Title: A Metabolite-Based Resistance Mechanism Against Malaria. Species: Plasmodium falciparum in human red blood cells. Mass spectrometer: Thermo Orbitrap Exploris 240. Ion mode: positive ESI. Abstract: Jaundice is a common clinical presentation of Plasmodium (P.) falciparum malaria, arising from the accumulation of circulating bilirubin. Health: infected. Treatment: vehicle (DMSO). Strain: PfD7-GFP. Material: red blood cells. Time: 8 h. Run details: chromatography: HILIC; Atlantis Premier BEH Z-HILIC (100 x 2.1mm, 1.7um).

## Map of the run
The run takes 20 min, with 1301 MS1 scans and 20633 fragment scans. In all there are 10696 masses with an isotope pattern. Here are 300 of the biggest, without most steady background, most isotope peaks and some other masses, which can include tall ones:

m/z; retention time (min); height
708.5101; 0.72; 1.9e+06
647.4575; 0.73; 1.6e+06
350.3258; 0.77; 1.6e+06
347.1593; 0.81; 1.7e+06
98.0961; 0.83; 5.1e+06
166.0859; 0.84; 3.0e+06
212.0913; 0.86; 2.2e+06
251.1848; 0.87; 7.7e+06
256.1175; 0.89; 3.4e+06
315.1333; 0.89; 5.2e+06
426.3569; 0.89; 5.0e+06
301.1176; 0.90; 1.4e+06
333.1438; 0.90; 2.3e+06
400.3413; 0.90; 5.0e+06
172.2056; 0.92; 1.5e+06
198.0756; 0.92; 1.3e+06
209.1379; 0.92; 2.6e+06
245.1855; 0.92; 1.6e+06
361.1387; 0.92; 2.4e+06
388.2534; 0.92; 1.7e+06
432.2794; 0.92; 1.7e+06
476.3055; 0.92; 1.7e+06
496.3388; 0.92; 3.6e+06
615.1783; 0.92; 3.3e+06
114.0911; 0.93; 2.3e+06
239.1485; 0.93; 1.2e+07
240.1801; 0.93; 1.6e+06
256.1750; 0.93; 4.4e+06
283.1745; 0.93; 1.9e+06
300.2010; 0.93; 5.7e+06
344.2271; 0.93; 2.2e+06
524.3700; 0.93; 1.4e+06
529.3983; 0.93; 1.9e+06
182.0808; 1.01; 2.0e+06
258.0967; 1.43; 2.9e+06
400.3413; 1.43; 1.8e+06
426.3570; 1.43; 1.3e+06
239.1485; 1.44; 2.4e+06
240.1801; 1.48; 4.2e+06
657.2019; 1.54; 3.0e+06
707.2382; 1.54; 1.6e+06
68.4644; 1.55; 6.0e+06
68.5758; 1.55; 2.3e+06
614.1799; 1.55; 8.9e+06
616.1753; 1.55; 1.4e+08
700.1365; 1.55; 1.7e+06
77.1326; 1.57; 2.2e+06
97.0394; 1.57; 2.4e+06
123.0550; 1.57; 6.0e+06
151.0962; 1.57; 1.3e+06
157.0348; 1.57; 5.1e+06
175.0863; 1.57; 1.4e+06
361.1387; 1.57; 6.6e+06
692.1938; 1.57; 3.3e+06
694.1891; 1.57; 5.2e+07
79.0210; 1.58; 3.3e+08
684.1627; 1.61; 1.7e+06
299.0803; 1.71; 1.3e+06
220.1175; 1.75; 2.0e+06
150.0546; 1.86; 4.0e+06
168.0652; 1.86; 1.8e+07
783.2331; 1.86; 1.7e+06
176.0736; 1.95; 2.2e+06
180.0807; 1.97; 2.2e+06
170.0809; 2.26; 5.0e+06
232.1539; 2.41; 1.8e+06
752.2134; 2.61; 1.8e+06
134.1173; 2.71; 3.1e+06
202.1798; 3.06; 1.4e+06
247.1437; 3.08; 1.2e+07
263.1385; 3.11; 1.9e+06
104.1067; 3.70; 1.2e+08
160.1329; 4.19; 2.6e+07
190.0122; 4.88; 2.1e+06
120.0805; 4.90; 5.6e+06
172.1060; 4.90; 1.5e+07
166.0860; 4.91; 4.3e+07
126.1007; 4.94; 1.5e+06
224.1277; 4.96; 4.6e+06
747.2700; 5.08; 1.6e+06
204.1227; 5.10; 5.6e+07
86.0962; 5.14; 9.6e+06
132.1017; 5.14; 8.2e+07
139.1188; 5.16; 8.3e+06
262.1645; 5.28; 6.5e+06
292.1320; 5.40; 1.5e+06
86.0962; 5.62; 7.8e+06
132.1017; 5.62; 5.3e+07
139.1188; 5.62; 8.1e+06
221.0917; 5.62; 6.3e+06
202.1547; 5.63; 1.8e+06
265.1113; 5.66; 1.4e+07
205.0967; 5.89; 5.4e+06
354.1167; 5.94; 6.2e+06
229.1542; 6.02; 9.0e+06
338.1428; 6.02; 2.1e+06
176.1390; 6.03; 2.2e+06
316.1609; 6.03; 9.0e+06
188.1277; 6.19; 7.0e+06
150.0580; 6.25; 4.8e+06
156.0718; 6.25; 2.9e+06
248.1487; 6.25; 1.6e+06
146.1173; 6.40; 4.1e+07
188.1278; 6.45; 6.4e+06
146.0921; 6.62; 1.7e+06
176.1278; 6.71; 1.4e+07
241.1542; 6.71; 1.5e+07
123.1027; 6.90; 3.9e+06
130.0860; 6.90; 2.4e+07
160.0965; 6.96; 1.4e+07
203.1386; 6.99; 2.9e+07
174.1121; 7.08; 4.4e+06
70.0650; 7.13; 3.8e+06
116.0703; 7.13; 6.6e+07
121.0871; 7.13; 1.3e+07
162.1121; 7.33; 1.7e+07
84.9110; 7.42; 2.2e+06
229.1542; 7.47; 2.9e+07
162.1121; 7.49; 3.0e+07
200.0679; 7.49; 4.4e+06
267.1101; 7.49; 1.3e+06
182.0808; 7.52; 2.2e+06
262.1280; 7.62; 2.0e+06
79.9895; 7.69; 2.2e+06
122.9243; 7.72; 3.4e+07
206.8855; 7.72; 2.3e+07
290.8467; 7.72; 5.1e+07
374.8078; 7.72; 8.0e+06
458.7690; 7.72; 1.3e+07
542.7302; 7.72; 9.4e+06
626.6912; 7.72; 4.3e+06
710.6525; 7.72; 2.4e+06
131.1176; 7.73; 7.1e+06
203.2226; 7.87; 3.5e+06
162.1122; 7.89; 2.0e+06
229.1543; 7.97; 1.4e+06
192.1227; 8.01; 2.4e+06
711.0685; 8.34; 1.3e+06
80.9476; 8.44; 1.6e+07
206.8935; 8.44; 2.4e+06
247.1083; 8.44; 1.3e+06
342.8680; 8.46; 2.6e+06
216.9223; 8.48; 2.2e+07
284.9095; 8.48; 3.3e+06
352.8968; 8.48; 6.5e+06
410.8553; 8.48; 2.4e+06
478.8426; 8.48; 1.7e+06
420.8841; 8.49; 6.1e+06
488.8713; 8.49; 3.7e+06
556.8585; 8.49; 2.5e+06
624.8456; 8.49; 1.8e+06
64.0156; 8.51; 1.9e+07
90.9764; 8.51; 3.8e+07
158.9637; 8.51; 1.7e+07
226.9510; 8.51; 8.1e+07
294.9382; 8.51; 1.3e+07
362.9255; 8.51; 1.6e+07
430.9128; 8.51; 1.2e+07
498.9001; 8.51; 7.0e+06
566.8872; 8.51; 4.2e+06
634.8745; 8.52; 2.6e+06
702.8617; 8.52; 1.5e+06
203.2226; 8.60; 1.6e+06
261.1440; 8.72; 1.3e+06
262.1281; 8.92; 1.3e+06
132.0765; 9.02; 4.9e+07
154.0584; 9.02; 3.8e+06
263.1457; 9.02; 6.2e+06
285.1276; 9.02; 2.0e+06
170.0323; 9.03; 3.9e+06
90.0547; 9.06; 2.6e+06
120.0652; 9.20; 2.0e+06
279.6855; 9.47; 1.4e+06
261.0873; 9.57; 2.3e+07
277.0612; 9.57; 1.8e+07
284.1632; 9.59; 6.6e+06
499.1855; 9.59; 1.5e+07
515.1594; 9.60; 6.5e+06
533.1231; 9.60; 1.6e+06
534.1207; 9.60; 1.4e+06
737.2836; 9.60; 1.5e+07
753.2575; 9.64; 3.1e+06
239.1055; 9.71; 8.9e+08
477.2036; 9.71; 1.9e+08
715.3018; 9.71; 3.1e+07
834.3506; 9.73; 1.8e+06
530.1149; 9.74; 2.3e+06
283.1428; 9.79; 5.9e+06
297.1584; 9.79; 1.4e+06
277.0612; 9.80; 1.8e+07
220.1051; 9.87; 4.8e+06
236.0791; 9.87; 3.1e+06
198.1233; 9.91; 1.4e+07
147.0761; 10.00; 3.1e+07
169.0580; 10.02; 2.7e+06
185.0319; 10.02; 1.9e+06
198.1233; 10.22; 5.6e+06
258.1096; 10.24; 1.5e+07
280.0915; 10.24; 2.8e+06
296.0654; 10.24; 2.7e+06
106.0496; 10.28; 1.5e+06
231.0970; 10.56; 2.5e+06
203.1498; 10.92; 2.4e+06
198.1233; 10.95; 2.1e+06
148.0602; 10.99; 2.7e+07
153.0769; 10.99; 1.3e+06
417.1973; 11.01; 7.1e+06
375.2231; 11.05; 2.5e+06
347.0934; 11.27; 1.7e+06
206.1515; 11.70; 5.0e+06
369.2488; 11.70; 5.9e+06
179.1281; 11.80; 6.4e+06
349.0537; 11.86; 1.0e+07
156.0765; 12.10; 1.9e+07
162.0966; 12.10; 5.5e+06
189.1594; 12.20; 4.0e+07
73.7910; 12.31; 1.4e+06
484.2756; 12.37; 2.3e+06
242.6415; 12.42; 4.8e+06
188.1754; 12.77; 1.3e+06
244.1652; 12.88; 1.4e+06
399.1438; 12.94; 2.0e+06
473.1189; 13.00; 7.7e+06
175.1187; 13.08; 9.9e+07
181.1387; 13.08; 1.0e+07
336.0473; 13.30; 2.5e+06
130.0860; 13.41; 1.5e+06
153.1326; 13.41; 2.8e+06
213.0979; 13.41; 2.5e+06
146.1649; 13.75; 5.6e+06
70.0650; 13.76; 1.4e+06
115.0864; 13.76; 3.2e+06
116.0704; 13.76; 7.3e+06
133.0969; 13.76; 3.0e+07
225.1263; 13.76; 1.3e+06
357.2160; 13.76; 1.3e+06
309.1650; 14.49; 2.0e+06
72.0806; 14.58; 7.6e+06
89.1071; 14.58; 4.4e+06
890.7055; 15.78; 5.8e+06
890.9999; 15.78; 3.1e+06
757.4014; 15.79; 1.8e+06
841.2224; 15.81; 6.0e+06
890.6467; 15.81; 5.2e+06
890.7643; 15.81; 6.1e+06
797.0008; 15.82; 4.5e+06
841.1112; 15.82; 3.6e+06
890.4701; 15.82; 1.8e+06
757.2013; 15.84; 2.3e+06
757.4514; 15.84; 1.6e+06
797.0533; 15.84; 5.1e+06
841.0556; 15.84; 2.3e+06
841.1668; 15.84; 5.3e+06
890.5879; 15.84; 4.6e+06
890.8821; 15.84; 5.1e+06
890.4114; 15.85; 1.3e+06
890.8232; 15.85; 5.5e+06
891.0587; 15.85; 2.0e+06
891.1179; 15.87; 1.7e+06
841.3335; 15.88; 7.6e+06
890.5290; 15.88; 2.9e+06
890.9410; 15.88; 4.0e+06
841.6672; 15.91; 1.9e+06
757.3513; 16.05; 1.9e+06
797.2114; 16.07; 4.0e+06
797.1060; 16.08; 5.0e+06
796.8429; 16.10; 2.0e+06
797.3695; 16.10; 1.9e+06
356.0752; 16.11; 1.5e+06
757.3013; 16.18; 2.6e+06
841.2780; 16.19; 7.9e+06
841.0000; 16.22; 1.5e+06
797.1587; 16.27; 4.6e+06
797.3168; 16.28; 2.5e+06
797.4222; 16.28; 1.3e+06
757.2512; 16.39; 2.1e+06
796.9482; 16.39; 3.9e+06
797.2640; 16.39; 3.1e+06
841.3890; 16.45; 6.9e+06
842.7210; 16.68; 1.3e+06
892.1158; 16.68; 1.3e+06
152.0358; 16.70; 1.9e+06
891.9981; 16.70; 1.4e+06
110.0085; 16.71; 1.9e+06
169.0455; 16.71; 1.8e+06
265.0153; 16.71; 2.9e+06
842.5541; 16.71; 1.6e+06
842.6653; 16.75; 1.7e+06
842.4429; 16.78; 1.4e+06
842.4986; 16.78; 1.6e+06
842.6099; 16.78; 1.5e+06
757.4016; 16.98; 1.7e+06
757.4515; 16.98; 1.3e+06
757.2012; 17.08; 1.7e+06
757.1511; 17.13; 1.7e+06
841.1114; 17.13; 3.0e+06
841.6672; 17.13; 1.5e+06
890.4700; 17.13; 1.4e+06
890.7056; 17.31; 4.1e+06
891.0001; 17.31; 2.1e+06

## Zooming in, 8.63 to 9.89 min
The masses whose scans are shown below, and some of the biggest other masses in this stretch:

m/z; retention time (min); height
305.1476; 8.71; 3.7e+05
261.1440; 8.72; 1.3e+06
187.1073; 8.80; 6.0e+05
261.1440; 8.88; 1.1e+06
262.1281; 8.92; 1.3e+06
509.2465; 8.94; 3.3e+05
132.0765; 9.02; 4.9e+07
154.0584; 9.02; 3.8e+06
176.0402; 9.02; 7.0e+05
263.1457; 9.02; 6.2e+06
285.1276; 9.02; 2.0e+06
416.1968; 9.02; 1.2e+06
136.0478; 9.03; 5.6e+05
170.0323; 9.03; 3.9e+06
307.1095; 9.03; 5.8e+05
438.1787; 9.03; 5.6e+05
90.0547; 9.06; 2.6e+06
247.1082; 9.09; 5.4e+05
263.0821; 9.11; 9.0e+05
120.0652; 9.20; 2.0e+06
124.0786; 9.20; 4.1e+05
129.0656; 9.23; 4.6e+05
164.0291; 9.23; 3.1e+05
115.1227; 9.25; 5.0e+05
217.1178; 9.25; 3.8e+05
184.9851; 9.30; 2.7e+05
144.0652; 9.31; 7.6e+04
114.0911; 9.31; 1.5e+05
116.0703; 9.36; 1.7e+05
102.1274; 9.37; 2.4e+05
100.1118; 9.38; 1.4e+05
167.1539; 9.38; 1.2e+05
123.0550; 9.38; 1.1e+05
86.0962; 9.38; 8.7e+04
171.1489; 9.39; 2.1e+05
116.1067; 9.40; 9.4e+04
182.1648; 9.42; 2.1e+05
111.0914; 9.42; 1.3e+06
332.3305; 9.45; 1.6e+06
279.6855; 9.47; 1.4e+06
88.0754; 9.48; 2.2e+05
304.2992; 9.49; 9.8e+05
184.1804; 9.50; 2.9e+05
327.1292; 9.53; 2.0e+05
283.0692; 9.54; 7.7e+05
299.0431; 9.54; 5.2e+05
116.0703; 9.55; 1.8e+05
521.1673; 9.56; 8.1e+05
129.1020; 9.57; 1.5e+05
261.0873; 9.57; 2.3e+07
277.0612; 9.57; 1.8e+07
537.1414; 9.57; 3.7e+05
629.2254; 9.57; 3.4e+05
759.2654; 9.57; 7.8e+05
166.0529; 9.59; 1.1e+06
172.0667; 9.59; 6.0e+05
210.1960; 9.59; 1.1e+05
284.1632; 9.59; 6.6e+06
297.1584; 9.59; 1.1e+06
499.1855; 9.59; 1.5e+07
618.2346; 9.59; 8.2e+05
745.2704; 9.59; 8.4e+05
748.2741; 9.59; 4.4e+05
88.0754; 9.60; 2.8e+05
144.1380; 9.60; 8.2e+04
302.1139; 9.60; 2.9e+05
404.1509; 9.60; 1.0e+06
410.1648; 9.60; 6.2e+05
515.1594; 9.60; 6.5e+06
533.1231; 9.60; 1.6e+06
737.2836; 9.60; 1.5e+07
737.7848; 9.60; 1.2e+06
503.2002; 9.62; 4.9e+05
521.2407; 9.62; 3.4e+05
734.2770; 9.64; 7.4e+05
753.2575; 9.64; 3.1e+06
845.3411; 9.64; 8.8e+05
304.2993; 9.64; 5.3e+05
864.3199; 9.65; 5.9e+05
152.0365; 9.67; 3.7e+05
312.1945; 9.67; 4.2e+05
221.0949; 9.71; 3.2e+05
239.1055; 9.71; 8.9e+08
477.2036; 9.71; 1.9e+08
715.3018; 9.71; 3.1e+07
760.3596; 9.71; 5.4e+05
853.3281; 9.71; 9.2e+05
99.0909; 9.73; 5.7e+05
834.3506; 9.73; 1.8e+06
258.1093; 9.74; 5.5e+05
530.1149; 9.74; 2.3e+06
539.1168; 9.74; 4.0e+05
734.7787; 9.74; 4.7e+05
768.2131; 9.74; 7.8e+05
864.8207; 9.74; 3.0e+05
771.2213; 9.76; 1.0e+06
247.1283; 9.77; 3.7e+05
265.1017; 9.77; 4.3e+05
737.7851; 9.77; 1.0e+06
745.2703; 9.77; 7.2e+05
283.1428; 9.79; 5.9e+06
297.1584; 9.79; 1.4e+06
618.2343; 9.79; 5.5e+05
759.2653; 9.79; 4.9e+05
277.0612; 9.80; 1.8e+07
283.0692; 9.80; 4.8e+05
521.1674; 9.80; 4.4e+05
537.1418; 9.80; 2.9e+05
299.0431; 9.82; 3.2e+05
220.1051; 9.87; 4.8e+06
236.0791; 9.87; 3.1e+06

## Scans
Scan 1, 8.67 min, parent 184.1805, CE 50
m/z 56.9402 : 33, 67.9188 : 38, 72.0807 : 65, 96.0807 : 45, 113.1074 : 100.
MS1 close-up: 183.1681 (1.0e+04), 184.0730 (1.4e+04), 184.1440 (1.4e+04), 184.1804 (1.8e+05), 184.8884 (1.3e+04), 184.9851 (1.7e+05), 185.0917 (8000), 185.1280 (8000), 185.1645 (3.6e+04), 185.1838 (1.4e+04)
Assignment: Ion C10H22N3+, likely [M+H]+ of C10H21N3; structure open.
Candidates for C10H21N3 [M+H]+, with the chance of each:
N'-(3,4,5,6-tetrahydro-2H-azepin-7-yl)butane-1,4-diamine, NCCCCNC1=NCCCCC1, p=10%
not listed, p=90%
Peaks:
113.1074 C6H13N2+ loss of C4H9N
96.0807 C6H10N+ loss of C4H12N2
72.0807 C4H10N+ loss of C6H12N2

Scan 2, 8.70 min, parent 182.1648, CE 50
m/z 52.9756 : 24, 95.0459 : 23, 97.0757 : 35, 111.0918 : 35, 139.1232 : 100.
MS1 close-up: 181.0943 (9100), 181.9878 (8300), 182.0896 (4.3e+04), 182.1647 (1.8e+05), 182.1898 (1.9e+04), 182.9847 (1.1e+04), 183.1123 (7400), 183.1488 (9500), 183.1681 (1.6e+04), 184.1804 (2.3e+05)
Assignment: Ion C10H20N3+, likely [M+H]+ of C10H19N3; structure open.
Peaks:
139.1232 C8H15N2+ loss of C2H5N
111.0918 C6H11N2+ loss of C4H9N
97.0757 C5H9N2+ loss of C5H11N

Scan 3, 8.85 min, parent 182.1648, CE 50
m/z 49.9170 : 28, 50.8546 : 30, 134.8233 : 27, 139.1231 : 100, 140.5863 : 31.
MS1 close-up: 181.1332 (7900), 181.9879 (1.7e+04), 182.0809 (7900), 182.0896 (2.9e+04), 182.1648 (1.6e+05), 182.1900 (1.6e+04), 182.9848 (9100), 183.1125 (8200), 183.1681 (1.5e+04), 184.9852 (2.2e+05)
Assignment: Ion C10H20N3+, likely [M+H]+ of C10H19N3; structure open. Some main peaks are unassigned, so the spectrum may be mixed.

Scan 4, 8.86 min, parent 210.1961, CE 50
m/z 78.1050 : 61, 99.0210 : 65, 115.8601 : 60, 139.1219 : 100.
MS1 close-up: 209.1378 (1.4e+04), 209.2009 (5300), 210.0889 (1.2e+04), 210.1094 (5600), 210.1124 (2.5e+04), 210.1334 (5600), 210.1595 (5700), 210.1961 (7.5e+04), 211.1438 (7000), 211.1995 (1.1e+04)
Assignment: Tentative composition C12H24N3+. This scan alone may not settle the call. Some main peaks are unassigned, so the spectrum may be mixed.

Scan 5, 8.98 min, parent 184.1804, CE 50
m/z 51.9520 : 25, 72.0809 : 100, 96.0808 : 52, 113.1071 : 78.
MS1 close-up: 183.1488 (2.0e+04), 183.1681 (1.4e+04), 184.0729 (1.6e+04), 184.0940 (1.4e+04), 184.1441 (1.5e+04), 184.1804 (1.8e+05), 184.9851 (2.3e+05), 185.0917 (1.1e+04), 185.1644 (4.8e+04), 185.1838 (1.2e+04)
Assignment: Ion C10H22N3+, likely [M+H]+ of C10H21N3; structure open.
Candidates for C10H21N3 [M+H]+, with the chance of each:
N'-(3,4,5,6-tetrahydro-2H-azepin-7-yl)butane-1,4-diamine, NCCCCNC1=NCCCCC1, p=15%
not listed, p=85%
Peaks:
113.1071 C6H13N2+ loss of C4H9N
96.0808 C6H10N+ loss of C4H12N2
72.0809 C4H10N+ loss of C6H12N2

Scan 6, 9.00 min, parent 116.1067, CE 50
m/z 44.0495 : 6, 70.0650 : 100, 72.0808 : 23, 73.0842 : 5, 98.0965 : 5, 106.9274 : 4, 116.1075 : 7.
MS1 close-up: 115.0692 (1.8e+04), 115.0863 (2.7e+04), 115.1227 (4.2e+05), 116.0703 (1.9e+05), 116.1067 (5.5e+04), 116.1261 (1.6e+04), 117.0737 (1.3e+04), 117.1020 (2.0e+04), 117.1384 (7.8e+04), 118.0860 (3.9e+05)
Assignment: The ion is C6H14NO+. This scan alone may not settle the call. The spectrum may be mixed.
Peaks:
116.1075 C6H14NO+ precursor
98.0965 C6H12N+ loss of H2O
72.0808 C4H10N+ loss of C2H4O
70.0650 C4H8N+ loss of C2H6O
44.0495 C2H6N+ loss of C4H8O

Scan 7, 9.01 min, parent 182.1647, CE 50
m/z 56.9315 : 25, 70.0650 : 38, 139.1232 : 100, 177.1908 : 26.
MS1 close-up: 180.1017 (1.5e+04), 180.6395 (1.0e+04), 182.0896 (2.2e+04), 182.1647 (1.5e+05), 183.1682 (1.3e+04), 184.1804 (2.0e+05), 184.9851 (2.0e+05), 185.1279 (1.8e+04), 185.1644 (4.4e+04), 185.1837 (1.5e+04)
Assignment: Ion C10H20N3+, likely [M+H]+ of C10H19N3; structure open.
Peaks:
139.1232 C8H15N2+ loss of C2H5N
70.0650 C4H8N+ loss of C6H12N2

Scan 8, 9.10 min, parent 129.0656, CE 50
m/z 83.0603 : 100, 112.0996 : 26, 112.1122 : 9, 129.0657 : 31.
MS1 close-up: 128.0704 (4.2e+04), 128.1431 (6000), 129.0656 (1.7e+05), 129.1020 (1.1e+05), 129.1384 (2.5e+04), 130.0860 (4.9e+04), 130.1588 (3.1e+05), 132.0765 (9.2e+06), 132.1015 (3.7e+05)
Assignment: Ion C5H9N2O2+, likely [M+H]+ of C5H8N2O2; structure open. Class: Carboxylic acids and derivatives.
Peaks:
129.0657 C5H9N2O2+ precursor
83.0603 C4H7N2+ loss of CH2O2

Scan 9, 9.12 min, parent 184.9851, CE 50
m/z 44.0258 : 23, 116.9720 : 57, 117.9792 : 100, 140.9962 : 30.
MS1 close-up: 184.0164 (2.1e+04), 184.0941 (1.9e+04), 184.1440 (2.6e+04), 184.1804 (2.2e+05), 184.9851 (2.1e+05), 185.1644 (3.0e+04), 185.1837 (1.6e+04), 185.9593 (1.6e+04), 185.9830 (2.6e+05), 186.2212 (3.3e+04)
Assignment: Reads as inorganic or metal-containing ion.

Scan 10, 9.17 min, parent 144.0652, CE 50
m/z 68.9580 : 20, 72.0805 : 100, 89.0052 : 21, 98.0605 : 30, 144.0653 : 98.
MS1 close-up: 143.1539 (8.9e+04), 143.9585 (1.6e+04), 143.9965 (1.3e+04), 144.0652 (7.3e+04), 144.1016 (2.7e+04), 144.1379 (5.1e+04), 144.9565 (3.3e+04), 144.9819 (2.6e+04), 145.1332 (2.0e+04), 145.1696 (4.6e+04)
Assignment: Ion C6H10NO3+, likely [M+H]+ of C6H9NO3; structure open. The spectrum may be mixed.
Candidates for C6H9NO3 [M+H]+, with the chance of each:
Trimethadione, CN1C(=O)OC(C)(C)C1=O, p=38%
not listed, p=62%
Peaks:
144.0653 C6H10NO3+ precursor
98.0605 C5H8NO+ loss of CH2O2
72.0805 C4H10N+ loss of C2O3

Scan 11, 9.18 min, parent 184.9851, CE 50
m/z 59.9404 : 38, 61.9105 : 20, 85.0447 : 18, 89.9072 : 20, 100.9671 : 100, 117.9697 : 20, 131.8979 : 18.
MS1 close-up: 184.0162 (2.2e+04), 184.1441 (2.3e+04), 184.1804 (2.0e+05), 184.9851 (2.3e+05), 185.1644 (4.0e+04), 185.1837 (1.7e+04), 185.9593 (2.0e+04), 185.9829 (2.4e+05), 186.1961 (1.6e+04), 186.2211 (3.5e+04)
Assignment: Reads as inorganic or metal-containing ion.

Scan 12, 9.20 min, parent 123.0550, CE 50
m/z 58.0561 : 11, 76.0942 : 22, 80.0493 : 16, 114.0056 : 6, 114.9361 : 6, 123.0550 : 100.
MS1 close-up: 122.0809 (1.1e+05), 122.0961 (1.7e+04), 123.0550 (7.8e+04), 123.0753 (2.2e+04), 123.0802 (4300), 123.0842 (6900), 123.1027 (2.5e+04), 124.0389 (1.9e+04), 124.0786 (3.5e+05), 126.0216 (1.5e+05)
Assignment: Tentative composition C6H7N2O+.

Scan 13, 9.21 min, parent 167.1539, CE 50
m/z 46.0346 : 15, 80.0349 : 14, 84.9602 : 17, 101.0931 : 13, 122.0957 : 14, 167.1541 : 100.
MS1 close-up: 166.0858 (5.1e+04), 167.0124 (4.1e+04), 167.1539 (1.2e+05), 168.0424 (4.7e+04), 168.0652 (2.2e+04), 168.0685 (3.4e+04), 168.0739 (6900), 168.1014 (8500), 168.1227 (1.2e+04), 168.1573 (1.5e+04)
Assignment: Tentative composition C10H19N2+. This scan alone may not settle the call.

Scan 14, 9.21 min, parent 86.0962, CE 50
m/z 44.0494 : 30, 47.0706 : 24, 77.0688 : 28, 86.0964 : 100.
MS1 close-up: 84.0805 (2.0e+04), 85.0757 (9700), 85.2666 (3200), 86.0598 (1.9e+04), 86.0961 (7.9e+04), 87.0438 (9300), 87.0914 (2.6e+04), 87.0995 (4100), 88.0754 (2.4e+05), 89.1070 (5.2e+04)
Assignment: The ion is C5H12N+.

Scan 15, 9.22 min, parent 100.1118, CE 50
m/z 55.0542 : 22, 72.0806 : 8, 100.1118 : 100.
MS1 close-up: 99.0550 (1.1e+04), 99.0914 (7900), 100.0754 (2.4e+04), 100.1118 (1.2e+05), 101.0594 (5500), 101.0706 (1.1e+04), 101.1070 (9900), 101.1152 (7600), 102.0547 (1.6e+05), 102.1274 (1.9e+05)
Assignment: Ion C6H14N+, likely [M+H]+ of C6H13N; structure open.
Peaks:
100.1118 C6H14N+ precursor
72.0806 C4H10N+ loss of C2H4
55.0542 C4H7+ loss of C2H7N

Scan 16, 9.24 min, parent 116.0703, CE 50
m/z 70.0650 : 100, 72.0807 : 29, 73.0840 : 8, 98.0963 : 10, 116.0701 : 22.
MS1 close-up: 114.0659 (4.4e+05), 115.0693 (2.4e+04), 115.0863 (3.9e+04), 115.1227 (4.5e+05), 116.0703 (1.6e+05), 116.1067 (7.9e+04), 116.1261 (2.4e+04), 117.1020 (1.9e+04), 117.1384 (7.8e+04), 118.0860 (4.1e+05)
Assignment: [M+H]+ of C5H9NO2; probably Proline, O=C(O)C1CCCN1 or a near isomer. Class: Carboxylic acids and derivatives.
Candidates for C5H9NO2 [M+H]+, with the chance of each:
Proline, O=C(O)C1CCCN1, p=47%
not listed, p=53%
Peaks:
116.0701 C5H10NO2+ precursor
72.0807 C4H10N+ loss of CO2
70.0650 C4H8N+ loss of CH2O2

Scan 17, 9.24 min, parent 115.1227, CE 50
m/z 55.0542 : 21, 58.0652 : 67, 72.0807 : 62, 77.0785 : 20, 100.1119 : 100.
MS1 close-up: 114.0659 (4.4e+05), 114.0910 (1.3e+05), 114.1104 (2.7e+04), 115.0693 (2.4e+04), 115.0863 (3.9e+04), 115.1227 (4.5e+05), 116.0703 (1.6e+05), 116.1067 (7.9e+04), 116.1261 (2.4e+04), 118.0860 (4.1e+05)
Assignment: The ion is C6H15N2+.
Peaks:
72.0807 C4H10N+ loss of C2H5N
58.0652 C3H8N+ loss of C3H7N
55.0542 C4H7+ loss of C2H8N2

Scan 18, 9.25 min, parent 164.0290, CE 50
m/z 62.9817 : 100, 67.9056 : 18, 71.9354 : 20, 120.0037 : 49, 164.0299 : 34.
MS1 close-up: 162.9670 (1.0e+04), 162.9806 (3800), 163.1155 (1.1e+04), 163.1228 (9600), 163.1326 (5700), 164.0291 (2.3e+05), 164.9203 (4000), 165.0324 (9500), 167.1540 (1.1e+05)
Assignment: Reads as inorganic or metal-containing ion.

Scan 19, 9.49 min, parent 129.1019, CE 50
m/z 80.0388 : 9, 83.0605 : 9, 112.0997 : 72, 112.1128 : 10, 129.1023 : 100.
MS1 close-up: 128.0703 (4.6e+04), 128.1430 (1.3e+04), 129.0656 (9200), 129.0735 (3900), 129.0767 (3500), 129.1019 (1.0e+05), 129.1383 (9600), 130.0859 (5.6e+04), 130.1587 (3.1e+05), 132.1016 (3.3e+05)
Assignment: The ion is C6H13N2O+.
Candidates for C6H12N2O [M+H]+, with the chance of each:
1-oxido-4-aza-1-azoniabicyclo[2.2.2]octane, [O-][N+]12CCN(CC1)CC2, p=22%
6-hydroxy-1,6-diazabicyclo[3.2.1]octane, ON1CN2CCCC1C2, p=4%
not listed, p=74%
Peaks:
129.1023 C6H13N2O+ precursor
83.0605 C4H7N2+ loss of C2H6O

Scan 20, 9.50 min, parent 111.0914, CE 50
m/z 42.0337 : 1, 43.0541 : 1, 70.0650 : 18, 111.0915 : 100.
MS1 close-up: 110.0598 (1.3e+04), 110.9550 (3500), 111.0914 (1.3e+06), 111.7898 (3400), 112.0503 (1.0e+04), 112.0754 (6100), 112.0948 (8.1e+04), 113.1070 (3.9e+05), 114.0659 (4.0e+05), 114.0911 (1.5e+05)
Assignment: The ion is C6H11N2+.
Peaks:
111.0915 C6H11N2+ precursor
70.0650 C4H8N+ loss of C2H3N
43.0541 C3H7+ loss of C3H4N2
42.0337 C2H4N+ loss of C4H7N

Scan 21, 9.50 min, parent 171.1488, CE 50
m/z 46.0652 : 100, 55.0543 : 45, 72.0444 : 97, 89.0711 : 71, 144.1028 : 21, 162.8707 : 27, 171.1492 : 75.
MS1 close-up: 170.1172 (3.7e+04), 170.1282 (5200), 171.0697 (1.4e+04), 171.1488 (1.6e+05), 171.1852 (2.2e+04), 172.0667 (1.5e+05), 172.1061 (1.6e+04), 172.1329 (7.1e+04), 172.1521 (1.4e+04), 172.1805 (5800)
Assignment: C9H18N2O, seen as [M+H]+; assigned to 3-Cyclohexyl-1,1-dimethylurea, CN(C)C(=O)NC1CCCCC1. Class: Organic carbonic acids and derivatives.
Candidates for C9H18N2O [M+H]+, with the chance of each:
3-Cyclohexyl-1,1-dimethylurea, CN(C)C(=O)NC1CCCCC1, p=90%
not listed, p=10%
Peaks:
171.1492 C9H19N2O+ precursor
89.0711 C3H9N2O+ loss of C6H10
72.0444 C3H6NO+ loss of C6H13N
55.0543 C4H7+ loss of C5H12N2O
46.0652 C2H8N+ loss of C7H11NO

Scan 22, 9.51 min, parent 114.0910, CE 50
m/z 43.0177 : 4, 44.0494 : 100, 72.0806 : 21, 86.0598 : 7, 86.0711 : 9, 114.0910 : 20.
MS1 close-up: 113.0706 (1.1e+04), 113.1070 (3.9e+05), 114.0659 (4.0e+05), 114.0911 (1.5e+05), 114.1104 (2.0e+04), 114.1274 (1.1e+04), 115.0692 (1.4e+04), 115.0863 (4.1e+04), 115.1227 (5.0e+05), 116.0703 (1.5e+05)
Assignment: The ion is C6H12NO+.
Peaks:
114.0910 C6H12NO+ precursor
86.0598 C4H8NO+ loss of C2H4
72.0806 C4H10N+ loss of C2H2O
44.0494 C2H6N+ loss of C4H6O
43.0177 C2H3O+ loss of C4H9N

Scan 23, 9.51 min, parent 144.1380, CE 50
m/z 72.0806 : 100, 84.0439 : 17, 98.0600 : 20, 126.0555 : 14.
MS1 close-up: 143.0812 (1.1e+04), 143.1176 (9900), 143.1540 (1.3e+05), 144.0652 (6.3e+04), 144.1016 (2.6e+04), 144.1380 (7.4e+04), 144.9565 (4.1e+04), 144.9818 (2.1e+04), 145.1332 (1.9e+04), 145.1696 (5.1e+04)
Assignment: The ion is C8H18NO+.
Peaks:
72.0806 C4H10N+ loss of C4H8O

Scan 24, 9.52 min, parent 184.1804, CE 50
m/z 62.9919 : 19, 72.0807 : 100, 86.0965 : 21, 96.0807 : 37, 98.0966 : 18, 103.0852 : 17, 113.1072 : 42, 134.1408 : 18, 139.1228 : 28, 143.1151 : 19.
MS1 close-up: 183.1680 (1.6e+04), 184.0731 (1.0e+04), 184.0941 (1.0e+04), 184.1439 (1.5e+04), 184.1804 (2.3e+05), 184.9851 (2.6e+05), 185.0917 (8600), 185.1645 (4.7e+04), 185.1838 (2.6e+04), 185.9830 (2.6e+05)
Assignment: The ion is C10H22N3+.
Peaks:
139.1228 C8H15N2+ loss of C2H7N
113.1072 C6H13N2+ loss of C4H9N
98.0966 C6H12N+ loss of C4H10N2
96.0807 C6H10N+ loss of C4H12N2
86.0965 C5H12N+ loss of C5H10N2
72.0807 C4H10N+ loss of C6H12N2

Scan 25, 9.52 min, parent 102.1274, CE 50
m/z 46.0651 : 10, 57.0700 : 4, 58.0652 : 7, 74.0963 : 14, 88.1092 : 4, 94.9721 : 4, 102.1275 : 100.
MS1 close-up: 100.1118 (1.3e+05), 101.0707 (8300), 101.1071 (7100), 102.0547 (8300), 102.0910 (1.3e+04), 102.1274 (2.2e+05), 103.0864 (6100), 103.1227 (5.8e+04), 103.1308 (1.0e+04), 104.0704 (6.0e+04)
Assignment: The ion is C6H16N+. Class: Organonitrogen compounds.
Peaks:
102.1275 C6H16N+ precursor
74.0963 C4H12N+ loss of C2H4
58.0652 C3H8N+ loss of C3H8
57.0700 C4H9+ loss of C2H7N
46.0651 C2H8N+ loss of C4H8

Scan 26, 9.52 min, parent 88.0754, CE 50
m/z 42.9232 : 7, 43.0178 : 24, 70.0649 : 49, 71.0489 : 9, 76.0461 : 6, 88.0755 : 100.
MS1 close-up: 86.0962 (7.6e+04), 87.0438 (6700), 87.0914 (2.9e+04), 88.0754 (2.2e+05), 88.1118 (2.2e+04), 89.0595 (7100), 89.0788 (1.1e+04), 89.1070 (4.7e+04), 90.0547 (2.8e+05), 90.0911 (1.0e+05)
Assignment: The ion is C4H10NO+. May be an in-source fragment.
Peaks:
88.0755 C4H10NO+ precursor
71.0489 C4H7O+ loss of NH3
70.0649 C4H8N+ loss of H2O
43.0178 C2H3O+ loss of C2H7N

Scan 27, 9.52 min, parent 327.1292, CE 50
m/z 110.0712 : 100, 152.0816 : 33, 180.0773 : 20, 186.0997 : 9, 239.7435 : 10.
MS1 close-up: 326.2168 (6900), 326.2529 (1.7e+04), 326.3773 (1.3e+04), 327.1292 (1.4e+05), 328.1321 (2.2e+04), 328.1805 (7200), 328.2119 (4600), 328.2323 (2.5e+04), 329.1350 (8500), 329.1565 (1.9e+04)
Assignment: Ion C13H19N4O6+, likely [M+H]+ of C13H18N4O6; structure open. Class: Carboxylic acids and derivatives.
Candidates for C13H18N4O6 [M+H]+, with the chance of each:
CC(=O)NC(Cc1cnc[nH]1)C(=O)NC(CCC(=O)O)C(=O)O (in silico), p=14%
not listed, p=86%
Peaks:
180.0773 C8H10N3O2+ loss of C5H9NO4
152.0816 C7H10N3O+ loss of C6H9NO5
110.0712 C5H8N3+

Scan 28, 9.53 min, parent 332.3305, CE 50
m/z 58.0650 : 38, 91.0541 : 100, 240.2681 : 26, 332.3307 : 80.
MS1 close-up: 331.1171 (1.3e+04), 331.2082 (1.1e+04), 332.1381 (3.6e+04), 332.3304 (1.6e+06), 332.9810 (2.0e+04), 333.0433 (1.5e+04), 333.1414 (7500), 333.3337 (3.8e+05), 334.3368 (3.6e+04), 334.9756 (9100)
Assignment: Benzyl-dimethyl-tetradecylammonium, CCCCCCCCCCCCCC[N+](C)(C)Cc1ccccc1 or a close isomer (C23H42N, [M]+). Class: Benzene and substituted derivatives.
Peaks:
332.3307 C23H42N+ precursor
240.2681 C16H34N+ loss of C7H8
91.0541 C7H7+
58.0650 C3H8N+

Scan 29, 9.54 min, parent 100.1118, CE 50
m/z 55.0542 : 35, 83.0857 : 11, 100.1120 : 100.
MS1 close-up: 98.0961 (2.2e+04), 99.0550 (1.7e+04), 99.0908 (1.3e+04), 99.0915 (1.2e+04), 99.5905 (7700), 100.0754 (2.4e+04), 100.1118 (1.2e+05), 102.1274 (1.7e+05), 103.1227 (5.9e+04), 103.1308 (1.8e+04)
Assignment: The ion is C6H14N+.
Peaks:
100.1120 C6H14N+ precursor
83.0857 C6H11+ loss of NH3
55.0542 C4H7+ loss of C2H7N

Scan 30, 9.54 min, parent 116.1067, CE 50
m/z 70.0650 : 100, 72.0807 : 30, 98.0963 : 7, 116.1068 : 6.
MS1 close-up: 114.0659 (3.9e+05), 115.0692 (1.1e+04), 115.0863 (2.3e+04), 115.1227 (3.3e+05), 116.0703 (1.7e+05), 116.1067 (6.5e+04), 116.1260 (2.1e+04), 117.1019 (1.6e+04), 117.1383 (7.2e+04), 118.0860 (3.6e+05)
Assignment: The ion is C6H14NO+.
Peaks:
116.1068 C6H14NO+ precursor
98.0963 C6H12N+ loss of H2O
72.0807 C4H10N+ loss of C2H4O
70.0650 C4H8N+ loss of C2H6O

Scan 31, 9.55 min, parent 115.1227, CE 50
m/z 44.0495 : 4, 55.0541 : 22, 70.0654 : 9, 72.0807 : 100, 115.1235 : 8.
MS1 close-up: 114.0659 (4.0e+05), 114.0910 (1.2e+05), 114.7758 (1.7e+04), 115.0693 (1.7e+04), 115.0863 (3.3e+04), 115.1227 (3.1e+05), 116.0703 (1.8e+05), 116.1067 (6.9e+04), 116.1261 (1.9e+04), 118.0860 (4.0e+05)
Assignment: Ion C6H15N2+, likely [M+H]+ of C6H14N2; structure open.
Candidates for C6H14N2 [M+H]+, with the chance of each:
2,4,5-trimethylimidazolidine, CC1NC(C)C(C)N1, p=5%
2-methyl-1,3-diazepane, CC1NCCCCN1, p=4%
N'-ethenylbutane-1,4-diamine, C=CNCCCCN, p=4%
2-(aziridin-1-yl)-2-methylpropan-1-amine, CC(C)(CN)N1CC1, p=3%
not listed, p=84%
Peaks:
115.1235 C6H15N2+ precursor
72.0807 C4H10N+ loss of C2H5N
70.0654 C4H8N+ loss of C2H7N
55.0541 C4H7+ loss of C2H8N2
44.0495 C2H6N+ loss of C4H9N

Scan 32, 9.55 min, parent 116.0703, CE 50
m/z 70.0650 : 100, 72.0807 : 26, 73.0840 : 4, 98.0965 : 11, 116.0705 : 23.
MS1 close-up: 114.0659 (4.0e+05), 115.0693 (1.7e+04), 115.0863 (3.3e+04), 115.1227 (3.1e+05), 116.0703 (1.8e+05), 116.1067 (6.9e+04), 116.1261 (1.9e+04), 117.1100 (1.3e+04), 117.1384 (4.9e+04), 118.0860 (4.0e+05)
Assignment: C5H9NO2, seen as [M+H]+; assigned to Proline, O=C(O)C1CCCN1. Class: Carboxylic acids and derivatives.
Candidates for C5H9NO2 [M+H]+, with the chance of each:
Proline, O=C(O)C1CCCN1, p=95%
not listed, p=5%
Peaks:
116.0705 C5H10NO2+ precursor
72.0807 C4H10N+ loss of CO2
70.0650 C4H8N+ pyrrolinium (proline/pyrrolidine immonium)

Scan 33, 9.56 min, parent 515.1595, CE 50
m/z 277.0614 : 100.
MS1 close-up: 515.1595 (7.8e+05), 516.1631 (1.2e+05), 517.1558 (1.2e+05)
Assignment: The ion is C16H36KN4O8S2+. This ion alone may not settle the call.

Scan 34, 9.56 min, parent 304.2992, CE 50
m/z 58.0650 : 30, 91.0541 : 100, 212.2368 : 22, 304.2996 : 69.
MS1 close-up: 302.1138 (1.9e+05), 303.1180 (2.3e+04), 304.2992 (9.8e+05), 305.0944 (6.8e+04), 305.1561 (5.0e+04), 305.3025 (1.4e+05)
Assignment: Benzododecinium, CCCCCCCCCCCC[N+](C)(C)Cc1ccccc1 or a close isomer (C21H38N, [M]+). Class: Benzene and substituted derivatives.
Peaks:
304.2996 C21H38N+ precursor
212.2368 C14H30N+ loss of C7H8
91.0541 C7H7+
58.0650 C3H8N+

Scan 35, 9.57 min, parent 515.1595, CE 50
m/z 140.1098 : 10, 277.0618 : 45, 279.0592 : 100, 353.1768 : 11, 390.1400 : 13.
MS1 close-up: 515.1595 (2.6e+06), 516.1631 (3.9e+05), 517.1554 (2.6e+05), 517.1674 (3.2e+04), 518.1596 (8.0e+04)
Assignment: The ion is C16H36KN4O8S2+. This ion alone may not settle the call.
Peaks:
353.1768 C15H30KN4OS+

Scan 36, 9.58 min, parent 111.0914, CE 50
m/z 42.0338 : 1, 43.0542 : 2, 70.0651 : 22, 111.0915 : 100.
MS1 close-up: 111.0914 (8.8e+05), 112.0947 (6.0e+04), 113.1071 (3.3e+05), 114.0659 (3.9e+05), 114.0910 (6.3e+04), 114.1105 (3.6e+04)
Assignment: The ion is C6H11N2+.
Peaks:
111.0915 C6H11N2+ precursor
70.0651 C4H8N+ loss of C2H3N
43.0542 C3H7+ loss of C3H4N2
42.0338 C2H4N+ loss of C4H7N

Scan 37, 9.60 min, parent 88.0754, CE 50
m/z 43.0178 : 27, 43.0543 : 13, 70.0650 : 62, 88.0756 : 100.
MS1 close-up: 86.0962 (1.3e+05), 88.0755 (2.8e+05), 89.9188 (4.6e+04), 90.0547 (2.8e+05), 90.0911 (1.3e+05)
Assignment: The ion is C4H10NO+. May be an in-source fragment.
Peaks:
88.0756 C4H10NO+ precursor
70.0650 C4H8N+ loss of H2O
43.0543 C3H7+ loss of CH3NO
43.0178 C2H3O+ loss of C2H7N

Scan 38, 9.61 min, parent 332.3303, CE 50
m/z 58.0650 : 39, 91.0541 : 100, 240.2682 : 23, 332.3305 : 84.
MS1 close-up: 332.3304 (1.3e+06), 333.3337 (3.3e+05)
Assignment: The ion is C23H42N+. Class: Benzene and substituted derivatives.
Peaks:
332.3305 C23H42N+ precursor
240.2682 C16H34N+ loss of C7H8
91.0541 C7H7+
58.0650 C3H8N+

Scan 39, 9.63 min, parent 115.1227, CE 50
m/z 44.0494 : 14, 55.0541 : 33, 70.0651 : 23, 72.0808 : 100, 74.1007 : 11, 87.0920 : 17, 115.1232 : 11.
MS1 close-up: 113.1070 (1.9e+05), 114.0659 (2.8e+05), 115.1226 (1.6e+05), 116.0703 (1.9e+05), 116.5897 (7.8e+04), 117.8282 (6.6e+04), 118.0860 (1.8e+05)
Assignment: Ion C6H15N2+, likely [M+H]+ of C6H14N2; structure open.
Candidates for C6H14N2 [M+H]+, with the chance of each:
2,4,5-trimethylimidazolidine, CC1NC(C)C(C)N1, p=5%
2-methyl-1,3-diazepane, CC1NCCCCN1, p=4%
N'-ethenylbutane-1,4-diamine, C=CNCCCCN, p=4%
2-(aziridin-1-yl)-2-methylpropan-1-amine, CC(C)(CN)N1CC1, p=3%
not listed, p=84%
Peaks:
115.1232 C6H15N2+ precursor
87.0920 C4H11N2+ loss of C2H4
72.0808 C4H10N+ loss of C2H5N
70.0651 C4H8N+ loss of C2H7N
55.0541 C4H7+ loss of C2H8N2
44.0494 C2H6N+ loss of C4H9N

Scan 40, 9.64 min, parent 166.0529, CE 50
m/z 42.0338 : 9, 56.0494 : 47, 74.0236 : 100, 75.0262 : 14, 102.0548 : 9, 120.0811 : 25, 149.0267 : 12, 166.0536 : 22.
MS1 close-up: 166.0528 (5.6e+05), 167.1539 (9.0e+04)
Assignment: [M+H]+ of Methionine sulfoxide (C5H11NO3S); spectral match. CS(=O)CCC(N)C(=O)O. Class: Organic acids and derivatives > Carboxylic acids and derivatives.
Peaks:
166.0536 C5H12NO3S+ precursor
149.0267 C5H9O3S+ loss of NH3
102.0548 C4H8NO2+ loss of CH4OS
74.0236 C2H4NO2+ loss of C3H8OS
56.0494 C3H6N+ loss of C2H6O3S

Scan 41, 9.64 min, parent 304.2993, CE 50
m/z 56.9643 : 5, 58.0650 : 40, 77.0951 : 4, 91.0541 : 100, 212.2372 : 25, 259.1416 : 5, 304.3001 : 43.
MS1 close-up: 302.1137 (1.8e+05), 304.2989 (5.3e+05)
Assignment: Benzododecinium, CCCCCCCCCCCC[N+](C)(C)Cc1ccccc1 or a close isomer (C21H38N, [M]+). Class: Benzene and substituted derivatives.
Peaks:
304.3001 C21H38N+ precursor
212.2372 C14H30N+ loss of C7H8
91.0541 C7H7+
58.0650 C3H8N+

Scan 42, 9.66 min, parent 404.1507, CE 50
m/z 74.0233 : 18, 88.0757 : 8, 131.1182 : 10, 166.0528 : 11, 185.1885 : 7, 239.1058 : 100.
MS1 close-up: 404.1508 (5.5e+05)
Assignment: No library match. No confident formula. Fragments with one fitting formula: 88.0757 C4H10NO+, 74.0233 C2H4NO2+.

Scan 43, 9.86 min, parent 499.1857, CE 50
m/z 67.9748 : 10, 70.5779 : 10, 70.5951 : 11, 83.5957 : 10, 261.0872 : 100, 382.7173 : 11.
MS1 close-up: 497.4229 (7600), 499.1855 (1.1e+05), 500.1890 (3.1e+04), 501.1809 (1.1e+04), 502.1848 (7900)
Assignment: This mass peaks at the same time as that of scan 33, and the two masses fit one molecule, C16H36N4O8S2, as [M+K]+ there and [M+Na]+ here. Without that clue: Likely 4-(2-Hydroxyethyl)-1-piperazineethanesulfonic acid, O=S(=O)(O)CCN1CCN(CCO)CC1 (C8H18N2O4S, [2M+Na]+). Class: Diazinanes. This ion alone may not settle the call.

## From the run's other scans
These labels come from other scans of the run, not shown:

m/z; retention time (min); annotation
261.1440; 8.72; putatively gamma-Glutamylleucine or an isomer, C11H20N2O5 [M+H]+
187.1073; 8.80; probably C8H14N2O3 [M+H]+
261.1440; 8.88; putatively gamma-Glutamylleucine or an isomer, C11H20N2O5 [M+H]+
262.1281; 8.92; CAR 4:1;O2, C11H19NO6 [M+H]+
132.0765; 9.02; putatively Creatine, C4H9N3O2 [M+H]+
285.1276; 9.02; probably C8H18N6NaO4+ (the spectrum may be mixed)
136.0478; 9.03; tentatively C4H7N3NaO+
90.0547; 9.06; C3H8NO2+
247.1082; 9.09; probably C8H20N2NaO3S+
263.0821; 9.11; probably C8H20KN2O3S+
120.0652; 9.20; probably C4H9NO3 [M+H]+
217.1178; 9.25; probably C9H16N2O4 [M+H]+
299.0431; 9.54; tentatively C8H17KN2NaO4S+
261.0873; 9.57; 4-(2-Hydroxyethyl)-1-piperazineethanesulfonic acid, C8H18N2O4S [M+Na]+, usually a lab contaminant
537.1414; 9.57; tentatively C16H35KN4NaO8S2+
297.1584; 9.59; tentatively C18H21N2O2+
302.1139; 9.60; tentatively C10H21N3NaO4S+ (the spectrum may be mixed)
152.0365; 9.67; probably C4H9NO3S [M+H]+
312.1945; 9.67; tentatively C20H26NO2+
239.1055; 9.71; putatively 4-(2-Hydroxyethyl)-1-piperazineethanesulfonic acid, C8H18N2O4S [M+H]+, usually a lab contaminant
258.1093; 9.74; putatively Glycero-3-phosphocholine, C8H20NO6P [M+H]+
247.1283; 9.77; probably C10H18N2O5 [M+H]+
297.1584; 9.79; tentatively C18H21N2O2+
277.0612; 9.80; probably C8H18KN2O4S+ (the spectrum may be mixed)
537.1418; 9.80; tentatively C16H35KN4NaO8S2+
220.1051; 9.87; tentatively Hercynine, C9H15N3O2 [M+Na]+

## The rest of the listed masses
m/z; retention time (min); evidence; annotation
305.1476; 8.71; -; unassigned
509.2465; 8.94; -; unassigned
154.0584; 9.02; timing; probably [M+Na]+ of the molecule that gives 132.0765 (putatively Creatine)
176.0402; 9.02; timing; probably [M+2Na-H]+ of the molecule that gives 132.0765 (putatively Creatine)
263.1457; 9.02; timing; probably [2M+H]+ of the molecule that gives 132.0765 (putatively Creatine)
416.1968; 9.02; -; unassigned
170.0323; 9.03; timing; probably [M+K]+ of the molecule that gives 132.0765 (putatively Creatine)
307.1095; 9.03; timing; probably [M+2Na-H]+ of the molecule that gives 285.1276 (C8H18N6O4)
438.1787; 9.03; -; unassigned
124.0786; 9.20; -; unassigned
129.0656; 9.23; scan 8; probably C5H8N2O2 [M+H]+
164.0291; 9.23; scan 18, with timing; probably [M+2Na-H]+ of the molecule that gives 120.0652 (C4H9NO3)
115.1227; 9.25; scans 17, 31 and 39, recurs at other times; probably C6H14N2 [M+H]+ (perhaps background, or a peak's tail)
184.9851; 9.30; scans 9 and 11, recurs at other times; probably an inorganic or metal-containing ion (perhaps background, or a peak's tail)
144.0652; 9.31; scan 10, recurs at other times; probably C6H9NO3 [M+H]+ (the spectrum may be mixed) (perhaps background, or a peak's tail)
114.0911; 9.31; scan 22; C6H12NO+
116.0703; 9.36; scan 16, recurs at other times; likely Proline or an isomer, C5H9NO2 [M+H]+ (perhaps background, or a peak's tail)
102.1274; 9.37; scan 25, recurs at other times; C6H16N+ (perhaps background, or a peak's tail)
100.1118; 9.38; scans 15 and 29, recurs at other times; probably C6H13N [M+H]+ (perhaps background, or a peak's tail)
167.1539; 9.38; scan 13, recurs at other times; tentatively C10H19N2+ (perhaps background, or a peak's tail)
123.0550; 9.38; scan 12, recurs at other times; tentatively C6H7N2O+ (perhaps background, or a peak's tail)
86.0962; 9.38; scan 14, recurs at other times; probably C5H12N+ (perhaps background, or a peak's tail)
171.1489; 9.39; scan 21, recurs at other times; 3-Cyclohexyl-1,1-dimethylurea, C9H18N2O [M+H]+ (perhaps background, or a peak's tail)
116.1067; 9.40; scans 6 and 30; probably C6H14NO+ (the spectrum may be mixed)
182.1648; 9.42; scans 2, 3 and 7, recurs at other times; probably C10H19N3 [M+H]+ (perhaps background, or a peak's tail)
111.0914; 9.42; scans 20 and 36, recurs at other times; C6H11N2+ (perhaps background, or a peak's tail)
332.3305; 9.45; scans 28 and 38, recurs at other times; Benzyl-dimethyl-tetradecylammonium or an isomer, C23H42N [M]+, usually a lab contaminant (perhaps background, or a peak's tail)
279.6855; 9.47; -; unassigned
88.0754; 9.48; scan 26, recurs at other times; C4H10NO+ (perhaps background, or a peak's tail)
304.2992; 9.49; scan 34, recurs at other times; Benzododecinium or an isomer, C21H38N [M]+, usually a lab contaminant (perhaps background, or a peak's tail)
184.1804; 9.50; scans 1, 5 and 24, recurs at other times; probably C10H21N3 [M+H]+ (perhaps background, or a peak's tail)
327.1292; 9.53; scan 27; probably C13H18N4O6 [M+H]+
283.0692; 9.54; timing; probably [M+2Na-H]+ of the molecule that gives 261.0873 (C8H18N2O4S), usually a lab contaminant
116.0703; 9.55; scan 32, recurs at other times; Proline, C5H9NO2 [M+H]+ (perhaps background, or a peak's tail)
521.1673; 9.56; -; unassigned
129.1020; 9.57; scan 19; C6H13N2O+
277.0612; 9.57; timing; probably [M+K]+ of the molecule that gives 261.0873 (C8H18N2O4S), usually a lab contaminant
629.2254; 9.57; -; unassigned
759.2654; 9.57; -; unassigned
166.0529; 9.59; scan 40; putatively Methionine sulfoxide, C5H11NO3S [M+H]+
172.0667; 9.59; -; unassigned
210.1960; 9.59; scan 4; tentatively C12H24N3+ (the spectrum may be mixed)
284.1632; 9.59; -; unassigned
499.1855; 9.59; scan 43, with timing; probably [2M+Na]+ of the molecule that gives 261.0873 (C8H18N2O4S), usually a lab contaminant
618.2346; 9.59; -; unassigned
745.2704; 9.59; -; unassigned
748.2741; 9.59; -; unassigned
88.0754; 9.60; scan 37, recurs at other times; C4H10NO+ (perhaps background, or a peak's tail)
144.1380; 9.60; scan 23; C8H18NO+
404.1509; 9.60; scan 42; unassigned
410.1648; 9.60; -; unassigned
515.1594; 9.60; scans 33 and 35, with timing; probably [2M+K]+ of the molecule that gives 261.0873 (C8H18N2O4S), usually a lab contaminant
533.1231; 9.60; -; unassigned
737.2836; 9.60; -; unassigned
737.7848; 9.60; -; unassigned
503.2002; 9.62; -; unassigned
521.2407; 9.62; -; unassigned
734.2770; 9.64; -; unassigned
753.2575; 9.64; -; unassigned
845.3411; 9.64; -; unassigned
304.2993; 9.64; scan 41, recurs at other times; Benzododecinium or an isomer, C21H38N [M]+, usually a lab contaminant (perhaps background, or a peak's tail)
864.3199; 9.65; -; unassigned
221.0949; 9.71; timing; probably [M+H-H2O]+ of the molecule that gives 239.1055 (C8H18N2O4S), usually a lab contaminant
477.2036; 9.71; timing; probably [2M+H]+ of the molecule that gives 239.1055 (C8H18N2O4S), usually a lab contaminant
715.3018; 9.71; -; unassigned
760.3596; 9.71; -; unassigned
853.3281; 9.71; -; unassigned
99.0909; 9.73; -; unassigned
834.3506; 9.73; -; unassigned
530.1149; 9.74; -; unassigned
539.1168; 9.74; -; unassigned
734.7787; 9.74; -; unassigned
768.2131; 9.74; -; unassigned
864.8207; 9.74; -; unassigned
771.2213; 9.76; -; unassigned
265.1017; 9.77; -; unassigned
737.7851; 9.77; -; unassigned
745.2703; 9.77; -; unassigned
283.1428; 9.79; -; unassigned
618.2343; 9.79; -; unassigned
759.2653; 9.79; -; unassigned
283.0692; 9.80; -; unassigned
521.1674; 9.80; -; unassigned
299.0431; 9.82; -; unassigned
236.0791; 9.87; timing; probably [M+K]+ of the molecule that gives 220.1051 (tentatively Hercynine)

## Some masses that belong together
- At 9.02 min, 5 masses probably come from one molecule, putatively Creatine (C4H9N3O2): 132.0765 [M+H]+, 154.0584 [M+Na]+, 170.0323 [M+K]+, 176.0402 [M+2Na-H]+ and 263.1457 [2M+H]+.
- At 9.02 min, 2 masses probably come from one molecule, C8H18N6O4: 285.1276 [M+Na]+ and 307.1095 [M+2Na-H]+.
- At 9.20 min, 2 masses probably come from one molecule, C4H9NO3: 120.0652 [M+H]+ and 164.0291 [M+2Na-H]+.
- At 9.57 min, 5 masses probably come from one molecule, 4-(2-Hydroxyethyl)-1-piperazineethanesulfonic acid (C8H18N2O4S), usually a lab contaminant: 261.0873 [M+Na]+, 277.0612 [M+K]+, 283.0692 [M+2Na-H]+, 499.1855 [2M+Na]+ and 515.1594 [2M+K]+.
- At 9.71 min, 3 masses probably come from one molecule, putatively 4-(2-Hydroxyethyl)-1-piperazineethanesulfonic acid (C8H18N2O4S), usually a lab contaminant: 239.1055 [M+H]+, 221.0949 [M+H-H2O]+ and 477.2036 [2M+H]+.
- At 9.87 min, 2 masses probably come from one molecule, tentatively Hercynine (C9H15N3O2): 220.1051 [M+Na]+ and 236.0791 [M+K]+.